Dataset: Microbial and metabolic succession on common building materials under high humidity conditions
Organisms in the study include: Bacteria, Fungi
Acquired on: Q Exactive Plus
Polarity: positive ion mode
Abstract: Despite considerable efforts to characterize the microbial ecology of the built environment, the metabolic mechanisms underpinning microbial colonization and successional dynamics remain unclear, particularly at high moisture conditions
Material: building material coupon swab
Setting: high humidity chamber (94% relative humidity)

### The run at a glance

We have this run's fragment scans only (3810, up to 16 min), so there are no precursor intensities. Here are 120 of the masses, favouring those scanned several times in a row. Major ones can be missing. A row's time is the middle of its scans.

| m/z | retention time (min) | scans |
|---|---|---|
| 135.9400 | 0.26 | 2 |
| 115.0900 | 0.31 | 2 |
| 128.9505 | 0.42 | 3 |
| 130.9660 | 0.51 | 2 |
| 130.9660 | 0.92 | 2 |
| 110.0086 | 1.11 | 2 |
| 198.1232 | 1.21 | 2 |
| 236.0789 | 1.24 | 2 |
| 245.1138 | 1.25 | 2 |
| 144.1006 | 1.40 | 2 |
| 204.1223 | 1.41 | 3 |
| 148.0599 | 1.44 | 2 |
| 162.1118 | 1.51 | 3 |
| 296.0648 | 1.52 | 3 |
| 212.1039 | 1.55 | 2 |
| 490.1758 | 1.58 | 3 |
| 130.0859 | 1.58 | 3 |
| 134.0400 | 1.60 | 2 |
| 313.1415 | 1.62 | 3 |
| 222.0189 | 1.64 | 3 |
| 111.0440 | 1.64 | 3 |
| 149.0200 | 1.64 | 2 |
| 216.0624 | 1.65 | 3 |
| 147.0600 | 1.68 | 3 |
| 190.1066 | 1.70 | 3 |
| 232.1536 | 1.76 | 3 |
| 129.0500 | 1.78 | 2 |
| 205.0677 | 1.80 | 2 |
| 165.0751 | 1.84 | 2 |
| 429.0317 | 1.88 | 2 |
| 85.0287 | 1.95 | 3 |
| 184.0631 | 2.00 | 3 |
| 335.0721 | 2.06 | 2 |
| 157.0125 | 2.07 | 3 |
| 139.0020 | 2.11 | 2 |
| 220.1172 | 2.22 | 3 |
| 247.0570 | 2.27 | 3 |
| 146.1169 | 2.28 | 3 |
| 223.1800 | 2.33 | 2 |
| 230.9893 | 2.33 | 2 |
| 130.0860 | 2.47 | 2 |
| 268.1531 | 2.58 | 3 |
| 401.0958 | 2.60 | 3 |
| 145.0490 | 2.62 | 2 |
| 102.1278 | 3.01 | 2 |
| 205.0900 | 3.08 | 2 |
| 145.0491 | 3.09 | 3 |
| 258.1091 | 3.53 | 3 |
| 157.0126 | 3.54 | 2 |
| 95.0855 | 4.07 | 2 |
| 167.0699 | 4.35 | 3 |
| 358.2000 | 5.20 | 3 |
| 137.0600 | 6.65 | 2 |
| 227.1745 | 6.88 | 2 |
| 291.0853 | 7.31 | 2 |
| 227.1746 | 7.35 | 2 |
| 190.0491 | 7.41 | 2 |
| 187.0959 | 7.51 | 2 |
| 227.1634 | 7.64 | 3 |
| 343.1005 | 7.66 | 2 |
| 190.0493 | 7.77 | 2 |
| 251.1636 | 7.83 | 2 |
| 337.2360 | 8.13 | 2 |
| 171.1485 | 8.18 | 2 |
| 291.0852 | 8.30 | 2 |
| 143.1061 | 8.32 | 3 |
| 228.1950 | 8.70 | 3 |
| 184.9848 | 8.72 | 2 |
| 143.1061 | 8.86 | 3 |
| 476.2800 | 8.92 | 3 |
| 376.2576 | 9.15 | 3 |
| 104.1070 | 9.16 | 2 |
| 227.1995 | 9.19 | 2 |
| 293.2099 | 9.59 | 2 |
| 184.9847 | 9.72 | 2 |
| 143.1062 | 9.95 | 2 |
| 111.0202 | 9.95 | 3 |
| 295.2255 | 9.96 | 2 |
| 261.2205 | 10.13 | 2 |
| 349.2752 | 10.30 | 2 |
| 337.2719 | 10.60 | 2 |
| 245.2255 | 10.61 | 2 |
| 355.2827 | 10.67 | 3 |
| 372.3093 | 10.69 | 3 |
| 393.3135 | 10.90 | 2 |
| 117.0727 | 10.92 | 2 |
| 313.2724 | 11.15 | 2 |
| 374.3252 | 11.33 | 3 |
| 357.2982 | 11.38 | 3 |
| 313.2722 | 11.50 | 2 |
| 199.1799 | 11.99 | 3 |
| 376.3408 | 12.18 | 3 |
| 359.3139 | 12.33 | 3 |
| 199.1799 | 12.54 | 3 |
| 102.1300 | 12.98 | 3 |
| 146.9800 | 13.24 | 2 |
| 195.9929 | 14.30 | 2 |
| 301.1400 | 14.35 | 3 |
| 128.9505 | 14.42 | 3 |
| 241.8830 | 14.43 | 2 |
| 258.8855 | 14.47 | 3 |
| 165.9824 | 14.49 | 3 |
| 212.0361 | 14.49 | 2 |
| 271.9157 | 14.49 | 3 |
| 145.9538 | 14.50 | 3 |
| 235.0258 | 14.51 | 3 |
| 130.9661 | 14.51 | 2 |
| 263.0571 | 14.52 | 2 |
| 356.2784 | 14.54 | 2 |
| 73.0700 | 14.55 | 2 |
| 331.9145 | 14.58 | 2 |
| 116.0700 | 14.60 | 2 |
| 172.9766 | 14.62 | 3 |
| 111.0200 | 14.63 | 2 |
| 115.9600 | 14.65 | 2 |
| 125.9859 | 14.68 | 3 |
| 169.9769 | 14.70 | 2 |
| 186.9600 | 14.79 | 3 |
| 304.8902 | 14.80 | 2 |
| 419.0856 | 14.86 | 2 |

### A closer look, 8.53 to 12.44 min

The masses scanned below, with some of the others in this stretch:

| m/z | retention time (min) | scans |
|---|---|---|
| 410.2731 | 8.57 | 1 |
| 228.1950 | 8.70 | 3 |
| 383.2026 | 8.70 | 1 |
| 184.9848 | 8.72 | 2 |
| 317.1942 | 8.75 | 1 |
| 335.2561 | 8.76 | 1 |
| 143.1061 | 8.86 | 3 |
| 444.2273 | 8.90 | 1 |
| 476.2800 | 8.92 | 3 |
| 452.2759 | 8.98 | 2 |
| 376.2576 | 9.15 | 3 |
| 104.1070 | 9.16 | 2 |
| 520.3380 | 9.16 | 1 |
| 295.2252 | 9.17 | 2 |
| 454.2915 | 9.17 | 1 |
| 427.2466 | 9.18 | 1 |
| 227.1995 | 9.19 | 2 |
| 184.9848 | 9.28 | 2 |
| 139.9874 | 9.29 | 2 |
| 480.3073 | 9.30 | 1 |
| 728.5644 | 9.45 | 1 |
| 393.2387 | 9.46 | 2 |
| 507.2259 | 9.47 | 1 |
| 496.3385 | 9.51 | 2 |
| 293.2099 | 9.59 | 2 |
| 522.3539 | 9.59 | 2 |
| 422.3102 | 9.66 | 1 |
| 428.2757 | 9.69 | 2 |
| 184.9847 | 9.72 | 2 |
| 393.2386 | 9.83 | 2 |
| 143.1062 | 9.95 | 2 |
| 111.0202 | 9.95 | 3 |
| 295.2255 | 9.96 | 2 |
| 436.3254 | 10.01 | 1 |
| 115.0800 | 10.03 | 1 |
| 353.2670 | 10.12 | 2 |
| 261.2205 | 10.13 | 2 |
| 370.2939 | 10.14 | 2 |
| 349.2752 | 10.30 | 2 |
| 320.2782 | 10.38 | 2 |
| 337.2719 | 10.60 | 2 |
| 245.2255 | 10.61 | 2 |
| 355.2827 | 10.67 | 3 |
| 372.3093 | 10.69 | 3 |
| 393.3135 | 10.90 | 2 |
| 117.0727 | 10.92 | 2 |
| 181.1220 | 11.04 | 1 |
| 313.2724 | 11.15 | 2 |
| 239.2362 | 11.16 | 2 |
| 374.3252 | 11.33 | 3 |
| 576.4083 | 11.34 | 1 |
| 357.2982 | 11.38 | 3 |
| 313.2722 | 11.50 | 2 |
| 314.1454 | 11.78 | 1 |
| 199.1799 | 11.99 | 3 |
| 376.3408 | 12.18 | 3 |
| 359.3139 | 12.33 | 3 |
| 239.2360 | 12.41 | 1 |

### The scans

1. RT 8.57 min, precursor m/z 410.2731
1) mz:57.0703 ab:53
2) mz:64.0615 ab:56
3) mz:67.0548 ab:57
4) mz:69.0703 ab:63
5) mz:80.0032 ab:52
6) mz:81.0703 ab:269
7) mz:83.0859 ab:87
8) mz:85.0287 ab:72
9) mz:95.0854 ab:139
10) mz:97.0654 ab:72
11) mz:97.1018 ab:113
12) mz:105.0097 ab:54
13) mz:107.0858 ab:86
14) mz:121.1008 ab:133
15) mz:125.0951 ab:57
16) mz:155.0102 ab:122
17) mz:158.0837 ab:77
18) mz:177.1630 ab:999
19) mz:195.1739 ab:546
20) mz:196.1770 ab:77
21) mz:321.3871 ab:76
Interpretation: Likely CC(O)CCC1C(COC2OC(CO)C(O)C(O)C2O)CC(O)CC1(C)C or a close isomer (C19H36O8, [M+NH4]+).
Peaks:
- 57.0703 = C4H9+
- 67.0548 = C5H7+
- 69.0703 = C5H9+
- 81.0703 = C6H9+
- 83.0859 = C6H11+
- 85.0287 = C4H5O2+
- 95.0854 = C7H11+
- 97.0654 = C6H9O+
- 97.1018 = C7H13+
- 107.0858 = C8H11+
- 121.1008 = C9H13+
- 125.0951 = C8H13O+
- 177.1630 = C13H21+
- 195.1739 = C13H23O+
Possible structures for C19H36O8 [M+NH4]+ (probability):
- 0.13 CC(O)CCC1C(COC2OC(CO)C(O)C(O)C2O)CC(O)CC1(C)C
- 0.03 iso-dihydrodendranthemoside A, CC(O)CCC1(O)C(C)CC(OC2OC(CO)C(O)C(O)C2O)CC1(C)C
- 0.84 something else

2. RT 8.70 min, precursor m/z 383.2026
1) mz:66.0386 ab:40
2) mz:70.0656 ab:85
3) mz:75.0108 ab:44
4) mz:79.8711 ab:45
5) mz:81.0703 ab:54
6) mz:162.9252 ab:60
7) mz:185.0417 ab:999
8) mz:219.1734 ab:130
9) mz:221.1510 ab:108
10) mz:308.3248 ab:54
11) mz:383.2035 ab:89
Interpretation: Tentative composition C18H32NaO7+.
Peaks:
- 81.0703 = C6H9+
- 185.0417 = C6H10NaO5+
- 219.1734 = C15H23O+
- 221.1510 = C12H22NaO2+
- 383.2035 = C18H32NaO7+ precursor

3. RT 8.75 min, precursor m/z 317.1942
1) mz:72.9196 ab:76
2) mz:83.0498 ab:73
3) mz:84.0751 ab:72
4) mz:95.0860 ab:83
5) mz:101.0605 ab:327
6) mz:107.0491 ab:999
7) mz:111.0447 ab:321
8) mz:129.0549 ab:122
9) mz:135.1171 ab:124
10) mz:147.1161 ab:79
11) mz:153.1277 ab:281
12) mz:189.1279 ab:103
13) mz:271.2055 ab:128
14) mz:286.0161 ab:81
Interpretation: Low-mass fragments fit 153.1277 C10H17O+, 147.1161 C11H15+, 135.1171 C10H15+, 129.0549 C6H9O3+, 107.0491 C7H7O+, 95.0860 C7H11+.

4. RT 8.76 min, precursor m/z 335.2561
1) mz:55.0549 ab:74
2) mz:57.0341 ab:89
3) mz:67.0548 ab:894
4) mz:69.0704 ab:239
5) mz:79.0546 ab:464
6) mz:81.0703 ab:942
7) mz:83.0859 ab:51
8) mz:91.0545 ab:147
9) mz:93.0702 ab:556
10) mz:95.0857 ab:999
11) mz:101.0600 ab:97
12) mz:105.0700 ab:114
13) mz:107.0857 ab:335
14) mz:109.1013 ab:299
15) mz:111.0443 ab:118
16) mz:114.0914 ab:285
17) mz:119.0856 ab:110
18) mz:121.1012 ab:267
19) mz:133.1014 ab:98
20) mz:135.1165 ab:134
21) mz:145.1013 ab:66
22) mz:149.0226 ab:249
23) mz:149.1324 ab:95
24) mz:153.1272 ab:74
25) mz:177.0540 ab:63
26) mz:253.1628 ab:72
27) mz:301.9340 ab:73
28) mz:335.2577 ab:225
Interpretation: Tentatively the lipid MG 18:3 (C21H36O4, [M+H-H2O]+).
Peaks:
- 55.0549 = C4H7+
- 57.0341 = C3H5O+
- 67.0548 = C5H7+
- 69.0704 = C5H9+
- 79.0546 = C6H7+
- 81.0703 = C6H9+
- 83.0859 = C6H11+
- 91.0545 = C7H7+
- 93.0702 = C7H9+
- 95.0857 = C7H11+
- 101.0600 = C5H9O2+
- 105.0700 = C8H9+
- 107.0857 = C8H11+
- 109.1013 = C8H13+
- 111.0443 = C6H7O2+
- 119.0856 = C9H11+
- 121.1012 = C9H13+
- 133.1014 = C10H13+
- 135.1165 = C10H15+
- 145.1013 = C11H13+
- 149.1324 = C11H17+
- 153.1272 = C10H17O+
- 335.2577 = C21H35O3+ precursor

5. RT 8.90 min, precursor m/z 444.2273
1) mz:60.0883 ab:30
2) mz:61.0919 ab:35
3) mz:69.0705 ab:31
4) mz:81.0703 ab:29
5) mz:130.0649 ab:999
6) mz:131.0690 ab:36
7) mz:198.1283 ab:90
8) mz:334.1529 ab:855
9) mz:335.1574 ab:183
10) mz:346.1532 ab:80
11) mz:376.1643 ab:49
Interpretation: Likely Puberulin, C=CC(C)(C)C12CC3C(=O)NC(Cc4ccccc4)C(=O)N3C1N(C(C)=O)c1ccccc12 or a close isomer (C27H29N3O3, [M+H]+).

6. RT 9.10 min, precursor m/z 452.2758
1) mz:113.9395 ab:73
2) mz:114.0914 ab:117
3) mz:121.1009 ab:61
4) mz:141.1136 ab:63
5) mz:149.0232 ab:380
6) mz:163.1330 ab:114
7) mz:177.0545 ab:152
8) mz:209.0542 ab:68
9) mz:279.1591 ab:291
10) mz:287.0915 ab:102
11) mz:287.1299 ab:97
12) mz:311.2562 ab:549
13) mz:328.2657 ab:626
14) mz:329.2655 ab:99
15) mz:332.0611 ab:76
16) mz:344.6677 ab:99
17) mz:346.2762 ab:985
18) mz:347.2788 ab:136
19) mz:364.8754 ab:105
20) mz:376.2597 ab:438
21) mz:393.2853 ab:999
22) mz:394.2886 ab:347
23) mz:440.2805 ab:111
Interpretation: Lipid: LPE 16:1 (C21H42NO7P, [M+H]+). The chain is known only by its carbons and double bonds.
Peaks:
- 114.0914 = C6H12NO+
- 121.1009 = C9H13+
- 149.0232 = C8H5O3+
- 163.1330 = C8H19O3+
- 177.0545 = C10H9O3+
- 376.2597 = C19H39NO4P+

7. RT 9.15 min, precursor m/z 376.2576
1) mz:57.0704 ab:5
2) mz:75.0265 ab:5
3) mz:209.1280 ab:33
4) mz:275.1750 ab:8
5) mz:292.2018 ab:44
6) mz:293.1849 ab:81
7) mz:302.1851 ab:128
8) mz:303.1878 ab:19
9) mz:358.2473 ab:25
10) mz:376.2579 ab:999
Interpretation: Ion formula C21H34N3O3+; adduct and structure open. Class: Benzene and substituted derivatives.
Peaks:
- 209.1280 = C11H17N2O2+
- 275.1750 = C16H23N2O2+
- 292.2018 = C16H26N3O2+
- 293.1849 = C16H25N2O3+
- 302.1851 = C17H24N3O2+
- 358.2473 = C21H32N3O2+
- 376.2579 = C21H34N3O3+ precursor

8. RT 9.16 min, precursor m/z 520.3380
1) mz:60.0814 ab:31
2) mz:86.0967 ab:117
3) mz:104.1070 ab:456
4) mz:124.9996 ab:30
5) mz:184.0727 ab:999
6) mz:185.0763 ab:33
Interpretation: [M+H]+ of LPC 18:2, C26H50NO7P (rule-based lipid annotation).
Peaks:
- 86.0967 = C5H12N+
- 104.1070 = C5H14NO+
- 184.0727 = C5H15NO4P+

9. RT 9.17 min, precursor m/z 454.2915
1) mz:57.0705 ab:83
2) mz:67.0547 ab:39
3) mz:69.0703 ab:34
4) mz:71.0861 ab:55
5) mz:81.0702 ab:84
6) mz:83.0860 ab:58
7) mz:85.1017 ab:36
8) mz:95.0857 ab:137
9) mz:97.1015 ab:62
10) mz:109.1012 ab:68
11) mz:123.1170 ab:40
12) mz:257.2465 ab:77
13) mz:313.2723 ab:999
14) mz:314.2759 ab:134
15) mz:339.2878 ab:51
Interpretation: [M+H]+ of LPE 16:0, C21H44NO7P (rule-based lipid annotation).
Peaks:
- 57.0705 = C4H9+
- 71.0861 = C5H11+
- 81.0702 = C6H9+
- 83.0860 = C6H11+
- 95.0857 = C7H11+
- 97.1015 = C7H13+
- 109.1012 = C8H13+
- 257.2465 = C16H33O2+
- 313.2723 = C19H37O3+

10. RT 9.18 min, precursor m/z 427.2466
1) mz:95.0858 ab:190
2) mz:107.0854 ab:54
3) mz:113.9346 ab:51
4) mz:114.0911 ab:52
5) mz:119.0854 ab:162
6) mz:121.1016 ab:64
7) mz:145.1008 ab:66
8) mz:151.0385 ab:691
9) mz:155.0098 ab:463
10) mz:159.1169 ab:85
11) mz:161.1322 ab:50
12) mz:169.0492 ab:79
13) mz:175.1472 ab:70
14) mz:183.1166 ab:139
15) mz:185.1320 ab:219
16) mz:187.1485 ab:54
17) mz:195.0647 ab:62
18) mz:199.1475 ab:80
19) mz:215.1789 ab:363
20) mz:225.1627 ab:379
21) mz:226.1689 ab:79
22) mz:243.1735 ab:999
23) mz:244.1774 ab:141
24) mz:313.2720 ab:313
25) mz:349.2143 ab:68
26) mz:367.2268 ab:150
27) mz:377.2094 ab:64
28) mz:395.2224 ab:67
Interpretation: Ion formula C26H35O5+; adduct and structure open.
Peaks:
- 95.0858 = C7H11+
- 107.0854 = C8H11+
- 119.0854 = C9H11+
- 121.1016 = C9H13+
- 145.1008 = C11H13+
- 151.0385 = C8H7O3+
- 159.1169 = C12H15+
- 161.1322 = C12H17+
- 169.0492 = C8H9O4+
- 175.1472 = C13H19+
- 183.1166 = C14H15+
- 185.1320 = C14H17+
- 187.1485 = C14H19+
- 195.0647 = C10H11O4+
- 199.1475 = C15H19+
- 215.1789 = C16H23+
- 225.1627 = C17H21+
- 243.1735 = C17H23O+
- 367.2268 = C24H31O3+
- 377.2094 = C25H29O3+
- 395.2224 = C25H31O4+

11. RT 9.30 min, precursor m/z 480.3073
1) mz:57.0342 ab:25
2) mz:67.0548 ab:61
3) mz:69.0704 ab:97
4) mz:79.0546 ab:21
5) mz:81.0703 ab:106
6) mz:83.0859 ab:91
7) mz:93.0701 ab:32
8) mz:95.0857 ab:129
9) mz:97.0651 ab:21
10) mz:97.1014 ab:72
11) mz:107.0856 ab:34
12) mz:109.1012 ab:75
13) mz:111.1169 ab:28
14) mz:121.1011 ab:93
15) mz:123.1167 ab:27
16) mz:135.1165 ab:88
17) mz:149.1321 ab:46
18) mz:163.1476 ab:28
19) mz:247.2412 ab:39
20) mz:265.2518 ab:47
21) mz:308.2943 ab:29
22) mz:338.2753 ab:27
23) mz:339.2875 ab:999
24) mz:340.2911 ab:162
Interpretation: Lipid: LPE 18:1 (C23H46NO7P, [M+H]+).
Peaks:
- 67.0548 = C5H7+
- 69.0704 = C5H9+
- 81.0703 = C6H9+
- 83.0859 = C6H11+
- 95.0857 = C7H11+
- 97.1014 = C7H13+
- 109.1012 = C8H13+
- 121.1011 = C9H13+
- 135.1165 = C10H15+
- 149.1321 = C11H17+
- 265.2518 = C18H33O+

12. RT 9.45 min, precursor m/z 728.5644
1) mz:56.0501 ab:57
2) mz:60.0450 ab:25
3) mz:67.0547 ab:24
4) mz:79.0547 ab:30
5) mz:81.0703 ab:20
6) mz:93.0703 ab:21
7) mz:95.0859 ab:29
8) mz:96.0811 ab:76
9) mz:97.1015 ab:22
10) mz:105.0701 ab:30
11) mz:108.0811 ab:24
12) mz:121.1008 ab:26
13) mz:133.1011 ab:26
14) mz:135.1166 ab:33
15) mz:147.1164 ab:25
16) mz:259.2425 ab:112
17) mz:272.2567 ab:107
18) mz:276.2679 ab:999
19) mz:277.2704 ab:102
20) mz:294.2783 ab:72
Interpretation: [M+H]+ of HexCer 35:2;O3, C41H77NO9.
Peaks:
- 56.0501 = C3H6N+
- 96.0811 = C6H10N+
- 259.2425 = C19H31+
- 276.2679 = C19H34N+
- 294.2783 = C19H36NO+

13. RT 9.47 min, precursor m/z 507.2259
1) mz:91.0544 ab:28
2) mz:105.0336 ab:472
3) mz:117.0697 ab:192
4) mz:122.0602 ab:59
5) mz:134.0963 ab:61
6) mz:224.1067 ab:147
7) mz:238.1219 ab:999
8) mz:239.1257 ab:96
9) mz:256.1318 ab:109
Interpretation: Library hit: Asperphenamate; C32H30N2O4; [M+H]+; O=C(NC(COC(=O)C(Cc1ccccc1)NC(=O)c1ccccc1)Cc1ccccc1)c1ccccc1.
Peaks:
- 105.0336 = C7H5O+ benzoyl
- 117.0697 = C9H9+
- 122.0602 = C7H8NO+
- 134.0963 = C9H12N+
- 224.1067 = C15H14NO+
- 238.1219 = C16H16NO+
- 256.1318 = C16H18NO2+

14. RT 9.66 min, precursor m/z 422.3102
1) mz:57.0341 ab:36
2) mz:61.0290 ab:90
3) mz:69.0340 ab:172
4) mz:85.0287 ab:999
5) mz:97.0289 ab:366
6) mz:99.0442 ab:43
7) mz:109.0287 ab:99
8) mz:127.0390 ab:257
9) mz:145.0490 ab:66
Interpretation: Tentative composition C21H44NO7+.
Peaks:
- 61.0290 = C2H5O2+
- 69.0340 = C4H5O+
- 85.0287 = C4H5O2+
- 97.0289 = C5H5O2+
- 99.0442 = C5H7O2+
- 109.0287 = C6H5O2+
- 127.0390 = C6H7O3+
- 145.0490 = C6H9O4+
Possible structures for C21H40O7 [M+NH4]+ (probability):
- 0.22 CCCCCCCCCCCCCC(=O)OCC1OC(OC)C(O)C(O)C1O
- 0.10 CCCCCCCCCCCC(=O)OCC1OC(OCCC)C(O)C(O)C1O
- 0.08 CCCCCCCCCCCC(=O)OCC1OC(OC(C)C)C(O)C(O)C1O
- 0.06 CCCCCCCCCCCCCC(=O)OC1C(OC)OC(CO)C(O)C1O
- 0.05 CCCCCCCCCCCCCC(=O)OC1C(CO)OC(OC)C(O)C1O
- 0.49 something else

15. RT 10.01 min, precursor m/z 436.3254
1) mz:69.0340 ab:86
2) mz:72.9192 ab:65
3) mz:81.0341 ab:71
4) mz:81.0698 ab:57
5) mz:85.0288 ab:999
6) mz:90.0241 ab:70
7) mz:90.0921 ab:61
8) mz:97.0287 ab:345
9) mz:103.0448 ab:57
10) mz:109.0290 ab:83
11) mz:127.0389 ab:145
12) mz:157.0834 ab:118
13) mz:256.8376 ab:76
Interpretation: C22H46NO7+; most likely C22H42O7 as [M+NH4]+. No structure assigned.
Peaks:
- 69.0340 = C4H5O+
- 81.0341 = C5H5O+
- 81.0698 = C6H9+
- 85.0288 = C4H5O2+
- 97.0287 = C5H5O2+
- 109.0290 = C6H5O2+
- 127.0389 = C6H7O3+
Possible structures for C22H42O7 [M+NH4]+ (probability):
- 0.13 CCCCCCCCCCCC(=O)OCC1OC(OCCCC)C(O)C(O)C1O
- 0.09 CCCCCCCCOC1OC(COC(=O)CCCCCCC)C(O)C(O)C1O
- 0.09 CCCCCCCCCCCCCC(=O)OCC1OC(OCC)C(O)C(O)C1O
- 0.07 CCCCCCCCCCCCCCCC(=O)OCC1OC(O)C(O)C(O)C1O
- 0.62 something else

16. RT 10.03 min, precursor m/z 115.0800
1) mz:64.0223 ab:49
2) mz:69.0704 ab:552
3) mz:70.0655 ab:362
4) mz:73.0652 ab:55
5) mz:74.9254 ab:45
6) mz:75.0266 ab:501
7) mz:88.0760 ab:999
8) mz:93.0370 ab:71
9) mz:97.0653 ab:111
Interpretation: No confident match or formula.

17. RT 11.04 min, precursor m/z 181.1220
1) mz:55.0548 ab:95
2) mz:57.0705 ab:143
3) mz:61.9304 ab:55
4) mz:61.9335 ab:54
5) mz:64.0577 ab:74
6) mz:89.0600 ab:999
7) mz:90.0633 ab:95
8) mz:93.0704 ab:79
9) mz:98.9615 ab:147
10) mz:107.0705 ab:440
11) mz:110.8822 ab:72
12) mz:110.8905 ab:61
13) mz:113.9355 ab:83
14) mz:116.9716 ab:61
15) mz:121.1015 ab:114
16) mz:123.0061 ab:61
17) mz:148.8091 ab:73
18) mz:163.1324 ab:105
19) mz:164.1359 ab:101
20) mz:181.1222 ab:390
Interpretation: Neutral losses: C2H4O2 to 121.1015. Low-mass fragments fit 121.1015 C9H13+, 93.0704 C7H9+, 89.0600 C4H9O2+, 57.0705 C4H9+, 55.0548 C4H7+. Possible markers: 89.0600 (polyethylene glycol unit).

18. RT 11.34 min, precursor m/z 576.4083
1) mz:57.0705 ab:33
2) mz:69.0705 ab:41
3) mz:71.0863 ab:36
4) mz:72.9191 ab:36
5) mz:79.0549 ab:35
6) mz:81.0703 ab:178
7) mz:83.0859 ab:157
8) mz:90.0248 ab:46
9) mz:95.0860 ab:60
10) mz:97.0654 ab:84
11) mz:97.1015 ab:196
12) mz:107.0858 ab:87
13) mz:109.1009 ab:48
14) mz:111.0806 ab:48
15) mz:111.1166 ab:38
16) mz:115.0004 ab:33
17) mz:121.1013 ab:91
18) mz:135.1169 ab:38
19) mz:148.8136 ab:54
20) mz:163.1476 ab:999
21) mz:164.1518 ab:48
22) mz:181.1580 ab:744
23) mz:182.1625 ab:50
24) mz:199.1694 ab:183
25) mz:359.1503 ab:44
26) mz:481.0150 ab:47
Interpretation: Tentative composition C30H58NO9+. The call may need more than this one scan.
Peaks:
- 69.0705 = C5H9+
- 81.0703 = C6H9+
- 83.0859 = C6H11+
- 95.0860 = C7H11+
- 97.0654 = C6H9O+
- 97.1015 = C7H13+
- 107.0858 = C8H11+
- 109.1009 = C8H13+
- 111.0806 = C7H11O+
- 121.1013 = C9H13+
- 163.1476 = C12H19+
- 181.1580 = C12H21O+
- 199.1694 = C12H23O2+

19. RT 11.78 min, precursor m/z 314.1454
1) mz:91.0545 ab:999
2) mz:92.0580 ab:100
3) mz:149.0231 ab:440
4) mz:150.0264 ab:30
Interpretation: Likely Benzyl butyl phthalate, CCCCOC(=O)c1ccccc1C(=O)OCc1ccccc1 or a close isomer (C19H20O4, [M+H]+). Class: Benzene and substituted derivatives. What was isolated is the M+1 isotope of that ion.

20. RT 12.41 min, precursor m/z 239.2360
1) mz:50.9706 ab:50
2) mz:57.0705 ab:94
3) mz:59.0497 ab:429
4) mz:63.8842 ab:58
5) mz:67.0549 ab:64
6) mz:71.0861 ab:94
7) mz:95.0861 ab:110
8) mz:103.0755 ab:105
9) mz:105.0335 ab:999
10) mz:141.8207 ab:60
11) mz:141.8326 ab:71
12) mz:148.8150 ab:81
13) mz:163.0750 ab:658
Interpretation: Ion formula C16H31O+; adduct and structure open.

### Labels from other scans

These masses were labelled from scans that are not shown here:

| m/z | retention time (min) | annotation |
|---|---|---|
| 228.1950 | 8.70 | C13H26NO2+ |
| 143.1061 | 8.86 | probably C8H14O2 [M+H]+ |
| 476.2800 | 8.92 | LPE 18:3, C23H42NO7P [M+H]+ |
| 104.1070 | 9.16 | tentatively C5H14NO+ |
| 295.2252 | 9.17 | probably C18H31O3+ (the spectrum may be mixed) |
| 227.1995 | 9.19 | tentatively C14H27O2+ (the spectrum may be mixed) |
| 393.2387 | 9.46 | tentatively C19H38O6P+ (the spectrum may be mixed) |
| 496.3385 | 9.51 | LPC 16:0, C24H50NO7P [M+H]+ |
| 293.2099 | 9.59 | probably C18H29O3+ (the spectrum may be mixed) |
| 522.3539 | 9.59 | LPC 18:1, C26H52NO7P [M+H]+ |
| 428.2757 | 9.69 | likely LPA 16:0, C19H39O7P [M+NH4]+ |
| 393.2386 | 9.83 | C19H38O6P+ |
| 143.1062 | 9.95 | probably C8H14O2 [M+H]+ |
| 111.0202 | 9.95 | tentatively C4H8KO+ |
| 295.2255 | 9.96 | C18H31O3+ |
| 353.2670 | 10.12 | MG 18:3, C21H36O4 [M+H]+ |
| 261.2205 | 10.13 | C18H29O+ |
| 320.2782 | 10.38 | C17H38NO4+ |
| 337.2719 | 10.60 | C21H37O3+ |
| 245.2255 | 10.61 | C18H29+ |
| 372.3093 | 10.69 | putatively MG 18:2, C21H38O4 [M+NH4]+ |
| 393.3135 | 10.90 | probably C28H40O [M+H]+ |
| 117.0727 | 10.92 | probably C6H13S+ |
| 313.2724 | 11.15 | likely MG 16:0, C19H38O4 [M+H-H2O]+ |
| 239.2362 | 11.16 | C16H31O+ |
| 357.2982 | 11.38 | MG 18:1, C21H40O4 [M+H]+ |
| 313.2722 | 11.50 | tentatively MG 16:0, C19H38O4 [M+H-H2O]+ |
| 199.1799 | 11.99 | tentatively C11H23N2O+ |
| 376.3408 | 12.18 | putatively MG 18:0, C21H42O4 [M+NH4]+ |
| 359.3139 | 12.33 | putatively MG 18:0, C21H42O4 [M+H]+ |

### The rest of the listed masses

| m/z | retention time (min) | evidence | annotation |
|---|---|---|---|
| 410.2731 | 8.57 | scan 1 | likely CC(O)CCC1C(COC2OC(CO)C(O)C(O)C2O)CC(O)CC1(C)C or an isomer, C19H36O8 [M+NH4]+ |
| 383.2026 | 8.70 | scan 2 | tentatively C18H32NaO7+ |
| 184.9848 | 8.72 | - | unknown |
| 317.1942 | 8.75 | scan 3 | unknown |
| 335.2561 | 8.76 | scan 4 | tentatively MG 18:3, C21H36O4 [M+H-H2O]+ |
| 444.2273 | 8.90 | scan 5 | likely Puberulin or an isomer, C27H29N3O3 [M+H]+ |
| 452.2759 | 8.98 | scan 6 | LPE 16:1, C21H42NO7P [M+H]+ |
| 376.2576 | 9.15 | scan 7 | C21H34N3O3+ |
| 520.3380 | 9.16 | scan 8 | LPC 18:2, C26H50NO7P [M+H]+ |
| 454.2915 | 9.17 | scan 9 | LPE 16:0, C21H44NO7P [M+H]+ |
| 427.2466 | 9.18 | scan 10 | C26H35O5+ |
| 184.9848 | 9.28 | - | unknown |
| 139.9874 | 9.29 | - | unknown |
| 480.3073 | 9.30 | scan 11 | LPE 18:1, C23H46NO7P [M+H]+ |
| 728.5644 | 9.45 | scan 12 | HexCer 35:2;O3, C41H77NO9 [M+H]+ |
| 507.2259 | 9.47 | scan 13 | putatively Asperphenamate, C32H30N2O4 [M+H]+ |
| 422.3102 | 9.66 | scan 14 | tentatively C21H44NO7+ |
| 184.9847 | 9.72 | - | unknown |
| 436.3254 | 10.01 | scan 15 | probably C22H42O7 [M+NH4]+ |
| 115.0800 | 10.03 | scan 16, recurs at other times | unknown (perhaps background, or a peak's tail) |
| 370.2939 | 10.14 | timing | probably [M+NH4]+ of the molecule that gives 353.2670 (MG 18:3) |
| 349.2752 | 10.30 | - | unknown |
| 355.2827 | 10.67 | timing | probably [M+H]+ of the molecule that gives 372.3093 (putatively MG 18:2) |
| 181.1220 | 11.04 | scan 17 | unknown |
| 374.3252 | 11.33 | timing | probably [M+NH4]+ of the molecule that gives 357.2982 (MG 18:1) |
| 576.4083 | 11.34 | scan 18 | tentatively C30H58NO9+ |
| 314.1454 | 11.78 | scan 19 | perhaps an isotope peak of C19H21O4+ |
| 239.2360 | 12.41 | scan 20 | probably C16H31O+ |

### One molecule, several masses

- At 10.12 min, 2 masses probably come from one molecule, MG 18:3 (C21H36O4): 353.2670 [M+H]+ and 370.2939 [M+NH4]+.
- At 10.69 min, 2 masses probably come from one molecule, putatively MG 18:2 (C21H38O4): 372.3093 [M+NH4]+ and 355.2827 [M+H]+.
- At 11.38 min, 2 masses probably come from one molecule, MG 18:1 (C21H40O4): 357.2982 [M+H]+ and 374.3252 [M+NH4]+.